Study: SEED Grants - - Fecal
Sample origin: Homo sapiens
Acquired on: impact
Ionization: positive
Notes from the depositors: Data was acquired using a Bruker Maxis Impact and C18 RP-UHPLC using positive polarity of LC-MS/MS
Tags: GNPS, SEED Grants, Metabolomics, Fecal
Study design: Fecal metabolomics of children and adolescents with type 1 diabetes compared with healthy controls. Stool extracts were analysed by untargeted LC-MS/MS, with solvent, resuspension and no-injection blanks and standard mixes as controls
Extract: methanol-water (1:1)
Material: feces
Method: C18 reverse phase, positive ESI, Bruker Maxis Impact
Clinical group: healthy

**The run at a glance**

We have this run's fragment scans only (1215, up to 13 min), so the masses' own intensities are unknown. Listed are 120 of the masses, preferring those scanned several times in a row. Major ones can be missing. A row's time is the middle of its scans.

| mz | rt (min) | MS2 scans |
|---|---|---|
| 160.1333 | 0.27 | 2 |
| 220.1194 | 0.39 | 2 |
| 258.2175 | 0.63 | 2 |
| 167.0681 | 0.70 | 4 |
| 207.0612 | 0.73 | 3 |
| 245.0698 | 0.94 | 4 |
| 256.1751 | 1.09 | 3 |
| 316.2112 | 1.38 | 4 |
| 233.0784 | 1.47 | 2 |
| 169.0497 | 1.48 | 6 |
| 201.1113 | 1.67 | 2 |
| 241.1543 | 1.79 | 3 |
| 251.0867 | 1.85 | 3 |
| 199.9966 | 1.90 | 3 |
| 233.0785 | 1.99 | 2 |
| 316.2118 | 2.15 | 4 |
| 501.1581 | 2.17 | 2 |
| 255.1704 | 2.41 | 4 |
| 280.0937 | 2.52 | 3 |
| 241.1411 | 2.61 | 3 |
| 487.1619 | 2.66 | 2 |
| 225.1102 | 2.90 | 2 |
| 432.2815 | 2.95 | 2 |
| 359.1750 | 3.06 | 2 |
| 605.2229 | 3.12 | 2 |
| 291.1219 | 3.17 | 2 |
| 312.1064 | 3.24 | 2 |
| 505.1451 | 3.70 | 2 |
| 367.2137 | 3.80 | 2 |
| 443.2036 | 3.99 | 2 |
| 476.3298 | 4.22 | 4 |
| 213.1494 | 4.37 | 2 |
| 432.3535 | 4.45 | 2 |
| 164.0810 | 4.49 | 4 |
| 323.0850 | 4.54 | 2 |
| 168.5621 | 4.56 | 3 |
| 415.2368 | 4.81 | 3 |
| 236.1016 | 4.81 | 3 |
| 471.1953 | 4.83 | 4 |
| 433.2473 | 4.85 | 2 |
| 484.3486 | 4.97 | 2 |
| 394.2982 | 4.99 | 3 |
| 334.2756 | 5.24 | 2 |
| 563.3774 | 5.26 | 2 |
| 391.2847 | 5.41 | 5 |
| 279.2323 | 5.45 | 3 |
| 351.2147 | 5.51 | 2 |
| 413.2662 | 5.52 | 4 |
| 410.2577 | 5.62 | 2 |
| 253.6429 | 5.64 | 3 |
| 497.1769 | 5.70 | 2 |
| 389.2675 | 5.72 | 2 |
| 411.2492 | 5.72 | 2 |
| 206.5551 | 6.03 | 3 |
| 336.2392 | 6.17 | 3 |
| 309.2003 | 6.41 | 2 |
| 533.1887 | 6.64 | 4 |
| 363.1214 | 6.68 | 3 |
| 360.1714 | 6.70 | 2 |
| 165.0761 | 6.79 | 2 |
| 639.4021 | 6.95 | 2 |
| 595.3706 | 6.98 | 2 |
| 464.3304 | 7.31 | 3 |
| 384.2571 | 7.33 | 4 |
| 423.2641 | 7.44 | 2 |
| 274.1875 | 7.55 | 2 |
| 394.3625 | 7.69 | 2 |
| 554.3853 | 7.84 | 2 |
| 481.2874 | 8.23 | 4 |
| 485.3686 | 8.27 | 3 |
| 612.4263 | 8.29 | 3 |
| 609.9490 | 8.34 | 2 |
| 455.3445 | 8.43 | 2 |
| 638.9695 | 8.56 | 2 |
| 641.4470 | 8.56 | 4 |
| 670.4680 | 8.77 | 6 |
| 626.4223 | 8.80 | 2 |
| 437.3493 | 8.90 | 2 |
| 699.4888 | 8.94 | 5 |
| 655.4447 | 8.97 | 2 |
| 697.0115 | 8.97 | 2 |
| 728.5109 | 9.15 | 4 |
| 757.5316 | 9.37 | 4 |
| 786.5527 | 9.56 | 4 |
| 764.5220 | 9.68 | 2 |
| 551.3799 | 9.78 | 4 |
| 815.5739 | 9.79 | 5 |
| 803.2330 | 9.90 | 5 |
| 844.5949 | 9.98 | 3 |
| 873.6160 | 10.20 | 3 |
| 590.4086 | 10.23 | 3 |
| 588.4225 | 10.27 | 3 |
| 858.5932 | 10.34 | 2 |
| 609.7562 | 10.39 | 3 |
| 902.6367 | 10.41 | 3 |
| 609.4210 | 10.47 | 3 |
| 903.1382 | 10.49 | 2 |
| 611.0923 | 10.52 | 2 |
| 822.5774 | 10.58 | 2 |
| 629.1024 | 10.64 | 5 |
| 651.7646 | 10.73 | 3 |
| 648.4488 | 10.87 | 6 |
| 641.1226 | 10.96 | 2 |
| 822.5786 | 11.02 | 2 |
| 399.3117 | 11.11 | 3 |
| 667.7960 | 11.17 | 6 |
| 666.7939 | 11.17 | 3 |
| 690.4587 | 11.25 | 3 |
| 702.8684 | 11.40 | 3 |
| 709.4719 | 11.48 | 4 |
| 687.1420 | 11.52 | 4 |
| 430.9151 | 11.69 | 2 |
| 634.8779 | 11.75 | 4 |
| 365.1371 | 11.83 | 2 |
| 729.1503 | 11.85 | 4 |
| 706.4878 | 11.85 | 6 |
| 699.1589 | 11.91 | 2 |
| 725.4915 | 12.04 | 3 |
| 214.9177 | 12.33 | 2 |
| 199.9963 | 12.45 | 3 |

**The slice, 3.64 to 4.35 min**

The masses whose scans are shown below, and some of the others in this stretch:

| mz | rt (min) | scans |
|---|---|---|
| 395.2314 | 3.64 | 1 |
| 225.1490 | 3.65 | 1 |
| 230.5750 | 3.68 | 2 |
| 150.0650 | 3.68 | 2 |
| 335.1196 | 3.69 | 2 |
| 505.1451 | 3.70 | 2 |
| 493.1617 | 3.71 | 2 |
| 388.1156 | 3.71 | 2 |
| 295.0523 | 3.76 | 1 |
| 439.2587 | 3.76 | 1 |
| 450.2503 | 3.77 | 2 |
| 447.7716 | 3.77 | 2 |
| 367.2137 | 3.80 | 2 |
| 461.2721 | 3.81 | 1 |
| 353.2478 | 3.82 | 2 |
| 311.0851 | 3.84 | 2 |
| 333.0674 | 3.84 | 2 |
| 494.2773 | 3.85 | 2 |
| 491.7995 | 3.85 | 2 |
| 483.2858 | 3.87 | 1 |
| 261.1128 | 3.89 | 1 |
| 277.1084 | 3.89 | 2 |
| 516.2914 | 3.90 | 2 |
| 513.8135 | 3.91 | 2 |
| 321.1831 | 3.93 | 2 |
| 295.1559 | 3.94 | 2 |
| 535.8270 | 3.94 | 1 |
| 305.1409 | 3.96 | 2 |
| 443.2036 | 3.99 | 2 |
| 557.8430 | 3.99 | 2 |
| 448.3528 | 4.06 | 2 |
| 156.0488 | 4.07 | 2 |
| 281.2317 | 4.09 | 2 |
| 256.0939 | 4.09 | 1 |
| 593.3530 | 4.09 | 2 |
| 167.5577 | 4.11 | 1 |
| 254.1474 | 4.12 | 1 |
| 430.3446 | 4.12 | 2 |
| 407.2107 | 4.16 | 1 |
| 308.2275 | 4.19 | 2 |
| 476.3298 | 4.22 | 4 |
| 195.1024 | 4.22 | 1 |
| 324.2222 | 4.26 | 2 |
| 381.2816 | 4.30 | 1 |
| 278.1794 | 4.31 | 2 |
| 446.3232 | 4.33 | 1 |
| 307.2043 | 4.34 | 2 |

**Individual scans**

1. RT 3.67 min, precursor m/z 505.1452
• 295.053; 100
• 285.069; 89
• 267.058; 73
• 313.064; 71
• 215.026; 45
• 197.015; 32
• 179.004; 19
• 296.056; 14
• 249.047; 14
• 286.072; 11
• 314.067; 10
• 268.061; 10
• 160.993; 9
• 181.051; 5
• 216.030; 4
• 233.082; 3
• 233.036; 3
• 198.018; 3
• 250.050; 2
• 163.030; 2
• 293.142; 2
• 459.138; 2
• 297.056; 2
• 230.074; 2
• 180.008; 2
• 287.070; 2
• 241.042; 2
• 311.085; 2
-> Reads as iron adduct ion (FeC17H34N2O10Na+).

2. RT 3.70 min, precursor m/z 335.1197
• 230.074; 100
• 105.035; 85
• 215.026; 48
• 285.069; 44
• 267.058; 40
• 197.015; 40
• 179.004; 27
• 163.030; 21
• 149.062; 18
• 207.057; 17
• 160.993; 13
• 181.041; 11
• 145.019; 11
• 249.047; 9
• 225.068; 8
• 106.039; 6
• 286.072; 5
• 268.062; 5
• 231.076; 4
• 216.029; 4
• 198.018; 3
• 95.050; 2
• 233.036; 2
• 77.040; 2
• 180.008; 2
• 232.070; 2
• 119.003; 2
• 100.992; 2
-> Precursor loses C5H8 to 267.058. Tentative formulas, best first: C17H17F2N2O3+, score 0.08.

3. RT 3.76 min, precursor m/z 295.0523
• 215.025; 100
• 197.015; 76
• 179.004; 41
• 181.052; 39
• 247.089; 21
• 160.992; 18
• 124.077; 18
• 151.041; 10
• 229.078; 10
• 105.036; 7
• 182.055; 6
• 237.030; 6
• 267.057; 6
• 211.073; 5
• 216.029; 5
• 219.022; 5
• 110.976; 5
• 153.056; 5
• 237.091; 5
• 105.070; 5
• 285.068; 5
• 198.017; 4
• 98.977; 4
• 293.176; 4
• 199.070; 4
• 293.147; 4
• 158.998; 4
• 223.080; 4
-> Reads as metal adduct ion.

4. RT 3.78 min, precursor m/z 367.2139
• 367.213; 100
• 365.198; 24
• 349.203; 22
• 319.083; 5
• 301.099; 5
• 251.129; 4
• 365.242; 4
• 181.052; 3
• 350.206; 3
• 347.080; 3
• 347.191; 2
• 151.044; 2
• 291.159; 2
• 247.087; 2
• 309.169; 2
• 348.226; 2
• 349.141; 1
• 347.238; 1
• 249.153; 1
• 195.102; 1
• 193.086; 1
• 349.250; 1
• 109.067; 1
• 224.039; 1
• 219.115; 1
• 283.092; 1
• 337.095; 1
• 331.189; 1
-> Precursor loses H2O to 349.203. Tentative formulas, best first: C17H35O6S+, score 0.53; C21H27N4O2+, score 0.27. The first would be C17H34O6S as [M+H]+. Under C17H35O6S+: assigned product ions: 349.203 C17H33O5S+, 309.169 C14H29O5S+, 291.159 C14H27O4S+, 251.129 C11H23O4S+, 249.153 C12H25O3S+, 195.102 C11H15O3+, 193.086 C11H13O3+, 181.052 C6H13O4S+, 151.044 C5H11O3S+.

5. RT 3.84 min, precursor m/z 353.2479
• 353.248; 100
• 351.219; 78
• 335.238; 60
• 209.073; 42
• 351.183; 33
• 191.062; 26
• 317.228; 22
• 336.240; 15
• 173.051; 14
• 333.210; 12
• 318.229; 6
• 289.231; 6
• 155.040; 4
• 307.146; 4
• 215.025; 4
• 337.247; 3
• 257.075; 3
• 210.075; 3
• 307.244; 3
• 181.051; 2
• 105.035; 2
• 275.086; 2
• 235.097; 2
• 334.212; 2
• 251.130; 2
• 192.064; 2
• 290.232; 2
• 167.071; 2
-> Best ion formula, uncertain: C24H33O2+. The call may need more than this one scan. Much of the strong signal is not assigned to this ion.

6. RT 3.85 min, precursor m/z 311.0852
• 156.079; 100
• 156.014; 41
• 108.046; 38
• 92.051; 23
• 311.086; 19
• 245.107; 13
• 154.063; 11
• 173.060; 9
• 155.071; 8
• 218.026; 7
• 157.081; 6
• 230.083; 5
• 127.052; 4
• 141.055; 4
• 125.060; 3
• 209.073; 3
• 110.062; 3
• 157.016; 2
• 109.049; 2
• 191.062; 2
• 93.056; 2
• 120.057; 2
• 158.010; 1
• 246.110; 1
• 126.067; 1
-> Tentatively Sulfadimethoxine, COc1cc(NS(=O)(=O)c2ccc(N)cc2)nc(OC)n1 (C12H14N4O4S, [M+H]+). Likely class: Benzene and substituted derivatives. A better scan would help confirm this.
Ranked candidates for C12H14N4O4S [M+H]+: Sulfadimethoxine, COc1cc(NS(=O)(=O)c2ccc(N)cc2)nc(OC)n1 (0.69) | sulphamoprine, COc1cc(OC)nc(NS(=O)(=O)c2ccc(N)cc2)n1 (0.08) | Sulfadoxine, COc1ncnc(NS(=O)(=O)c2ccc(N)cc2)c1OC (0.04) | none of these (0.19)
Fragment ions: 218.026 C11H8NO2S+ | 156.079 C11H10N+ | 155.071 C8H11O3+ | 108.046 C6H6NO+ | 92.051 C6H6N+

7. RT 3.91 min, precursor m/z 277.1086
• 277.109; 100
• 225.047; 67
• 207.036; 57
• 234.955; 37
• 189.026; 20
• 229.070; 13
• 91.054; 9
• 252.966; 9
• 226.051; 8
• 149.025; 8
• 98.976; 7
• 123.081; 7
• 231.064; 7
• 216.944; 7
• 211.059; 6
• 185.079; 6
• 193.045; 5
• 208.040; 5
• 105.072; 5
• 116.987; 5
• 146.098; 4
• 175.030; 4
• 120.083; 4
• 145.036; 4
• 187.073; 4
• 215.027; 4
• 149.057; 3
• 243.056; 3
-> Reads as inorganic or metal-containing ion. A better scan would help confirm this.

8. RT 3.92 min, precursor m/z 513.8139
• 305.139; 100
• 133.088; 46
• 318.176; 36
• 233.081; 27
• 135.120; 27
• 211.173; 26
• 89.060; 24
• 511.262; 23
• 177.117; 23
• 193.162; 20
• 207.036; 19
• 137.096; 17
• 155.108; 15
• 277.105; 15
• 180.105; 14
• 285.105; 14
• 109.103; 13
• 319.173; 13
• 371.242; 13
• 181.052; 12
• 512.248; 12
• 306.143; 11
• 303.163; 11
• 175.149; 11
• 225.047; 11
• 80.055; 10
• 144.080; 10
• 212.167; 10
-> Fragments with one fitting formula: 109.103 C8H13+, 89.060 C4H9O2+.

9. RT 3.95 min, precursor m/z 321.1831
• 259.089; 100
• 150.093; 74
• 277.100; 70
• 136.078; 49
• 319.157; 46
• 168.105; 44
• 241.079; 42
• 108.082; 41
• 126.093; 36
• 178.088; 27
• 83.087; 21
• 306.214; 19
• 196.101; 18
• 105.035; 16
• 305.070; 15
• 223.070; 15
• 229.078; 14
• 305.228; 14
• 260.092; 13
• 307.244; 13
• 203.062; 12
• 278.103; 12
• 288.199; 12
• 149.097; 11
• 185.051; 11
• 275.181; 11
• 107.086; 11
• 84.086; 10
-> Best ion formula, uncertain: C17H25N2O4+. A better scan would help confirm this. Much of the strong signal is not assigned to this ion.

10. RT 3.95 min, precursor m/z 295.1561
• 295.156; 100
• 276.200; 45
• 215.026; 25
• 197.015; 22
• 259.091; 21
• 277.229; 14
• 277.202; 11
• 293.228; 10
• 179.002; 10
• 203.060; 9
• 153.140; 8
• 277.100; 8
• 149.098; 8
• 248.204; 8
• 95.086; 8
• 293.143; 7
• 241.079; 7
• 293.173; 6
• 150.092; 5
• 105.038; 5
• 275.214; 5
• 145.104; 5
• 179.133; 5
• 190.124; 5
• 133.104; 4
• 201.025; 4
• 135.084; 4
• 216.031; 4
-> Best ion formula, uncertain: C16H23O5+. A better scan would help confirm this.

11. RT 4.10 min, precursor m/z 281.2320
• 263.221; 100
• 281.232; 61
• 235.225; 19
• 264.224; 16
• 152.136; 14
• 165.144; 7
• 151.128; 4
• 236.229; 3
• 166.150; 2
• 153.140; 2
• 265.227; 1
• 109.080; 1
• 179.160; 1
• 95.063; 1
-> Precursor loses H2O to 263.221, CH2O2 to 235.225. Tentative formulas, best first: C15H29N4O+, score 0.14.

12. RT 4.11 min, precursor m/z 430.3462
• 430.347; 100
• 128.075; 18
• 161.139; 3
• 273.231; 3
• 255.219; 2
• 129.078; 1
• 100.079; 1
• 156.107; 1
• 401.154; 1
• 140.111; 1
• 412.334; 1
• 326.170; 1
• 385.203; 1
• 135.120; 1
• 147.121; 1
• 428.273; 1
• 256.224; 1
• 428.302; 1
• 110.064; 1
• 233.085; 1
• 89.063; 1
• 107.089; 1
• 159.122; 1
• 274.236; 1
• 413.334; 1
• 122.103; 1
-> Fragments with one fitting formula: 161.139 C6H17N4O+. Tentative formulas, best first: C24H49NO3P+, score 0.10.

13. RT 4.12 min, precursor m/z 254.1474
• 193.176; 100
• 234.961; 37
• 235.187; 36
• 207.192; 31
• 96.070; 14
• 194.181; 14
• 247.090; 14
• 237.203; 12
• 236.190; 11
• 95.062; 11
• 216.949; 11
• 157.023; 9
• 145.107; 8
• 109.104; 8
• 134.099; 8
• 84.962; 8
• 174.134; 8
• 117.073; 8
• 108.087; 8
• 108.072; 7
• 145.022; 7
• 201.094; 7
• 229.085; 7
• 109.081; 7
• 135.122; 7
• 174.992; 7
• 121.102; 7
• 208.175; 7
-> Fragments with one fitting formula: 95.062 C5H7N2+.

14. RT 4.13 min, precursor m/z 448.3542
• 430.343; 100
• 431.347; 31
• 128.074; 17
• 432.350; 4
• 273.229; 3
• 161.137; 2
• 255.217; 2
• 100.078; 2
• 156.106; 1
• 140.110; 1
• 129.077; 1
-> Precursor loses H2O to 430.343. Tentative formulas, best first: C24H51NO4P+, score 0.09.

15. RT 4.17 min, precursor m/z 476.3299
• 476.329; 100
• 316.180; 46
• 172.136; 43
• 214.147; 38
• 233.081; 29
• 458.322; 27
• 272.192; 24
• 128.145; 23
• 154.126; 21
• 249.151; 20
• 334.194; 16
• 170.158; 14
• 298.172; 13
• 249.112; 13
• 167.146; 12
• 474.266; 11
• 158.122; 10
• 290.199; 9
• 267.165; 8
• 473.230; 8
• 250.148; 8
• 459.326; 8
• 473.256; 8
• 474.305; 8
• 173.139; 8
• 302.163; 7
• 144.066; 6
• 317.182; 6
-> Fragments with one fitting formula: 128.145 C8H18N+. Tentative formulas, best first: C28H47NO3P+, score 0.87. The first would be C28H46NO3P as [M+H]+.

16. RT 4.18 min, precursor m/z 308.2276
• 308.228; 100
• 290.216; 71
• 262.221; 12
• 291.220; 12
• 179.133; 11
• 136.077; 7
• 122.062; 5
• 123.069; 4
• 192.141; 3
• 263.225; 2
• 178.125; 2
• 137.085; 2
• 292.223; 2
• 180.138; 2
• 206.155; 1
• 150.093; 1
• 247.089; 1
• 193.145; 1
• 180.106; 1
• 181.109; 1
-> Precursor loses H2O to 290.216, CH2O2 to 262.221.

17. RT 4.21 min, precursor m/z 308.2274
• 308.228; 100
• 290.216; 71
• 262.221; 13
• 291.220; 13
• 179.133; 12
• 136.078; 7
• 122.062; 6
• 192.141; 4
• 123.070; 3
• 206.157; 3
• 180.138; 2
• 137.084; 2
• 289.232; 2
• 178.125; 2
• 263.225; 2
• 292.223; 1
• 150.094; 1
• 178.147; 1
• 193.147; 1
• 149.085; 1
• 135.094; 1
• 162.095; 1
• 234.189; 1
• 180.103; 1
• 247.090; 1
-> Precursor loses H2O to 290.216, CH2O2 to 262.221.

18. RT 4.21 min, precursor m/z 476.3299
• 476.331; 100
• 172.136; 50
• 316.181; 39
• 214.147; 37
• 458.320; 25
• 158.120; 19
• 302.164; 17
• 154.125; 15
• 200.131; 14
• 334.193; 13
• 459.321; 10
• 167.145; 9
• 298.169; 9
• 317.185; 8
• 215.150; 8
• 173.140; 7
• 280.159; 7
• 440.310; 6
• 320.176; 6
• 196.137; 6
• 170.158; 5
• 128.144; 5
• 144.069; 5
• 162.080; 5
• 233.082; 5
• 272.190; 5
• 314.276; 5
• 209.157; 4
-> Formula only (level 4): C28H46NO3P, [M+H]+.
Fragment ions: 476.331 C28H47NO3P+ precursor | 128.144 C8H18N+

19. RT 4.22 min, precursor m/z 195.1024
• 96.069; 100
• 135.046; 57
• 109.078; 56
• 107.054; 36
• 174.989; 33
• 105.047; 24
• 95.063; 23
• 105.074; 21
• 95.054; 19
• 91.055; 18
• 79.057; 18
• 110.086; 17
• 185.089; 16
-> Best ion formula, uncertain: C11H15O3+. A better scan would help confirm this.

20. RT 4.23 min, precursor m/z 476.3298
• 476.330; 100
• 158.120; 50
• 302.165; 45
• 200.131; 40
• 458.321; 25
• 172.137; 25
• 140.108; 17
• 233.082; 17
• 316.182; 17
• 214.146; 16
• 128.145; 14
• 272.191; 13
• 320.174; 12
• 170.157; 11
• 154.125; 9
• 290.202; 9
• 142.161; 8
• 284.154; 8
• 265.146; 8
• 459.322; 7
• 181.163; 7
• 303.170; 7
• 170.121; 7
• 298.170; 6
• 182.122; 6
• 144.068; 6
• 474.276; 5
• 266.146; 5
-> Ion C28H47NO3P+; neutral C28H46NO3P, RDBE 7; structure open.

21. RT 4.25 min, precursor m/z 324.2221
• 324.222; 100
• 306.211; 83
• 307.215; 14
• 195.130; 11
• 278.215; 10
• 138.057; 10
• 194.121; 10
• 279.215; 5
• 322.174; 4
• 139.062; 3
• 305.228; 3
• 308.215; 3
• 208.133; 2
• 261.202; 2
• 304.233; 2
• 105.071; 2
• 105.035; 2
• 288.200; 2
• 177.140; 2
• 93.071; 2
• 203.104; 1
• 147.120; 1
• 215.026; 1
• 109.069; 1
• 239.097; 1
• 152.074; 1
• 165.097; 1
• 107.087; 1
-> Precursor loses H2O to 306.211, CH2O2 to 278.215. Tentative formulas, best first: C15H34NO4S+, score 0.08.

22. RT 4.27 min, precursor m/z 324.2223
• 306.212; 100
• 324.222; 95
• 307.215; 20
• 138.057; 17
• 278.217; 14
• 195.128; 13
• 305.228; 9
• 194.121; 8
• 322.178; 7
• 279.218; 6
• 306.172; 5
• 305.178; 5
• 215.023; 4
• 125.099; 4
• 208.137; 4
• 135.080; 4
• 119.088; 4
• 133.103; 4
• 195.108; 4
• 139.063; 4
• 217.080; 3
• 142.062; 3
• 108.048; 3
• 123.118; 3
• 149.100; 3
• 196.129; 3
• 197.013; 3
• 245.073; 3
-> Precursor loses H2O to 306.212, CH2O2 to 278.217.

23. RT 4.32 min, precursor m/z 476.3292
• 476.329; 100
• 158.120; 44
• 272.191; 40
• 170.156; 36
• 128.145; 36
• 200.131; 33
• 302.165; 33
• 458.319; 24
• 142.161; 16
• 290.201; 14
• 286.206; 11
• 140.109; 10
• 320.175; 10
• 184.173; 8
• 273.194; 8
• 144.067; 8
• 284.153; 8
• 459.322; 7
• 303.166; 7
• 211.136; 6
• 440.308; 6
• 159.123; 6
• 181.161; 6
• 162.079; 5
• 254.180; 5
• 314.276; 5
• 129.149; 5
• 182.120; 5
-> Precursor loses H2O to 458.319, 2 H2O to 440.308, C6H10O5 to 314.276. Fragments with one fitting formula: 128.145 C8H18N+.

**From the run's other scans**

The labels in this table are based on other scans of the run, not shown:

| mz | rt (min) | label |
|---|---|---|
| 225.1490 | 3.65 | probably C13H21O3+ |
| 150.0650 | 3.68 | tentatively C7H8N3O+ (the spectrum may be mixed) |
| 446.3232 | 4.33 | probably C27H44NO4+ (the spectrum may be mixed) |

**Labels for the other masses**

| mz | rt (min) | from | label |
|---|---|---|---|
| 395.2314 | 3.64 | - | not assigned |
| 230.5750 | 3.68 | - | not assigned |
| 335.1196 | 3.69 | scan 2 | not assigned |
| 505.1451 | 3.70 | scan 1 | probably an iron adduct ion |
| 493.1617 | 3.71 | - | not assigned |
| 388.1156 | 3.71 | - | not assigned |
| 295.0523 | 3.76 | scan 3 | probably a metal adduct ion |
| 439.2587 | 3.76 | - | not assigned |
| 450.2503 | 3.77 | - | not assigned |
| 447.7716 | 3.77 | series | likely a PEG-type polymer or detergent, in a series with steps of C2H4O |
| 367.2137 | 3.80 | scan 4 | not assigned |
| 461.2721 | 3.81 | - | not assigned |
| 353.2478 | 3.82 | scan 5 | tentatively C24H33O2+ (the spectrum may be mixed) |
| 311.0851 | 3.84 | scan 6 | tentatively Sulfadimethoxine, C12H14N4O4S [M+H]+, often an added standard |
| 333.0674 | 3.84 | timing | probably [M+Na]+ of the molecule that gives 311.0851 (tentatively Sulfadimethoxine), often an added standard |
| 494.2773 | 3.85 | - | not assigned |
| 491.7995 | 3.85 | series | likely a PEG-type polymer or detergent, in a series with steps of C2H4O |
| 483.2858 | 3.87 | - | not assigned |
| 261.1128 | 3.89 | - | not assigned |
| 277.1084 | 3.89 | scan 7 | probably an inorganic or metal-containing ion |
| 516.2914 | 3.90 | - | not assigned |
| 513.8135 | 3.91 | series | likely a PEG-type polymer or detergent, in a series with steps of C2H4O |
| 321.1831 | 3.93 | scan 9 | tentatively C17H25N2O4+ (the spectrum may be mixed) |
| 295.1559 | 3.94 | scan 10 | tentatively C16H23O5+ |
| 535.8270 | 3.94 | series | likely a PEG-type polymer or detergent, in a series with steps of C2H4O |
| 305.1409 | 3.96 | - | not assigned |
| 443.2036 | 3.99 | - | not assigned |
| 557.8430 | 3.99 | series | likely a PEG-type polymer or detergent, in a series with steps of C2H4O |
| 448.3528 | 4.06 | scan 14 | not assigned |
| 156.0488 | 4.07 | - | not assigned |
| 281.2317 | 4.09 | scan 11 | not assigned |
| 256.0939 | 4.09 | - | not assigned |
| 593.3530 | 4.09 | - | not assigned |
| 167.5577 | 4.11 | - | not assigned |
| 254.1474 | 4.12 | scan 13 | not assigned |
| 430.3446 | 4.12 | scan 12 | not assigned |
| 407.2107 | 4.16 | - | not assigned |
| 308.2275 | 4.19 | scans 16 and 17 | not assigned |
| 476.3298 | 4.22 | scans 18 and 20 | probably C28H46NO3P [M+H]+ |
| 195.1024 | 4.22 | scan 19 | tentatively C11H15O3+ |
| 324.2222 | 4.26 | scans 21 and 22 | not assigned |
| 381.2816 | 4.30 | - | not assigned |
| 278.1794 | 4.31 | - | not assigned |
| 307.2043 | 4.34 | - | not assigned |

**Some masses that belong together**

- At 3.84 min, 2 masses probably come from one molecule, tentatively Sulfadimethoxine (C12H14N4O4S), often an added standard: 311.0851 [M+H]+ and 333.0674 [M+Na]+.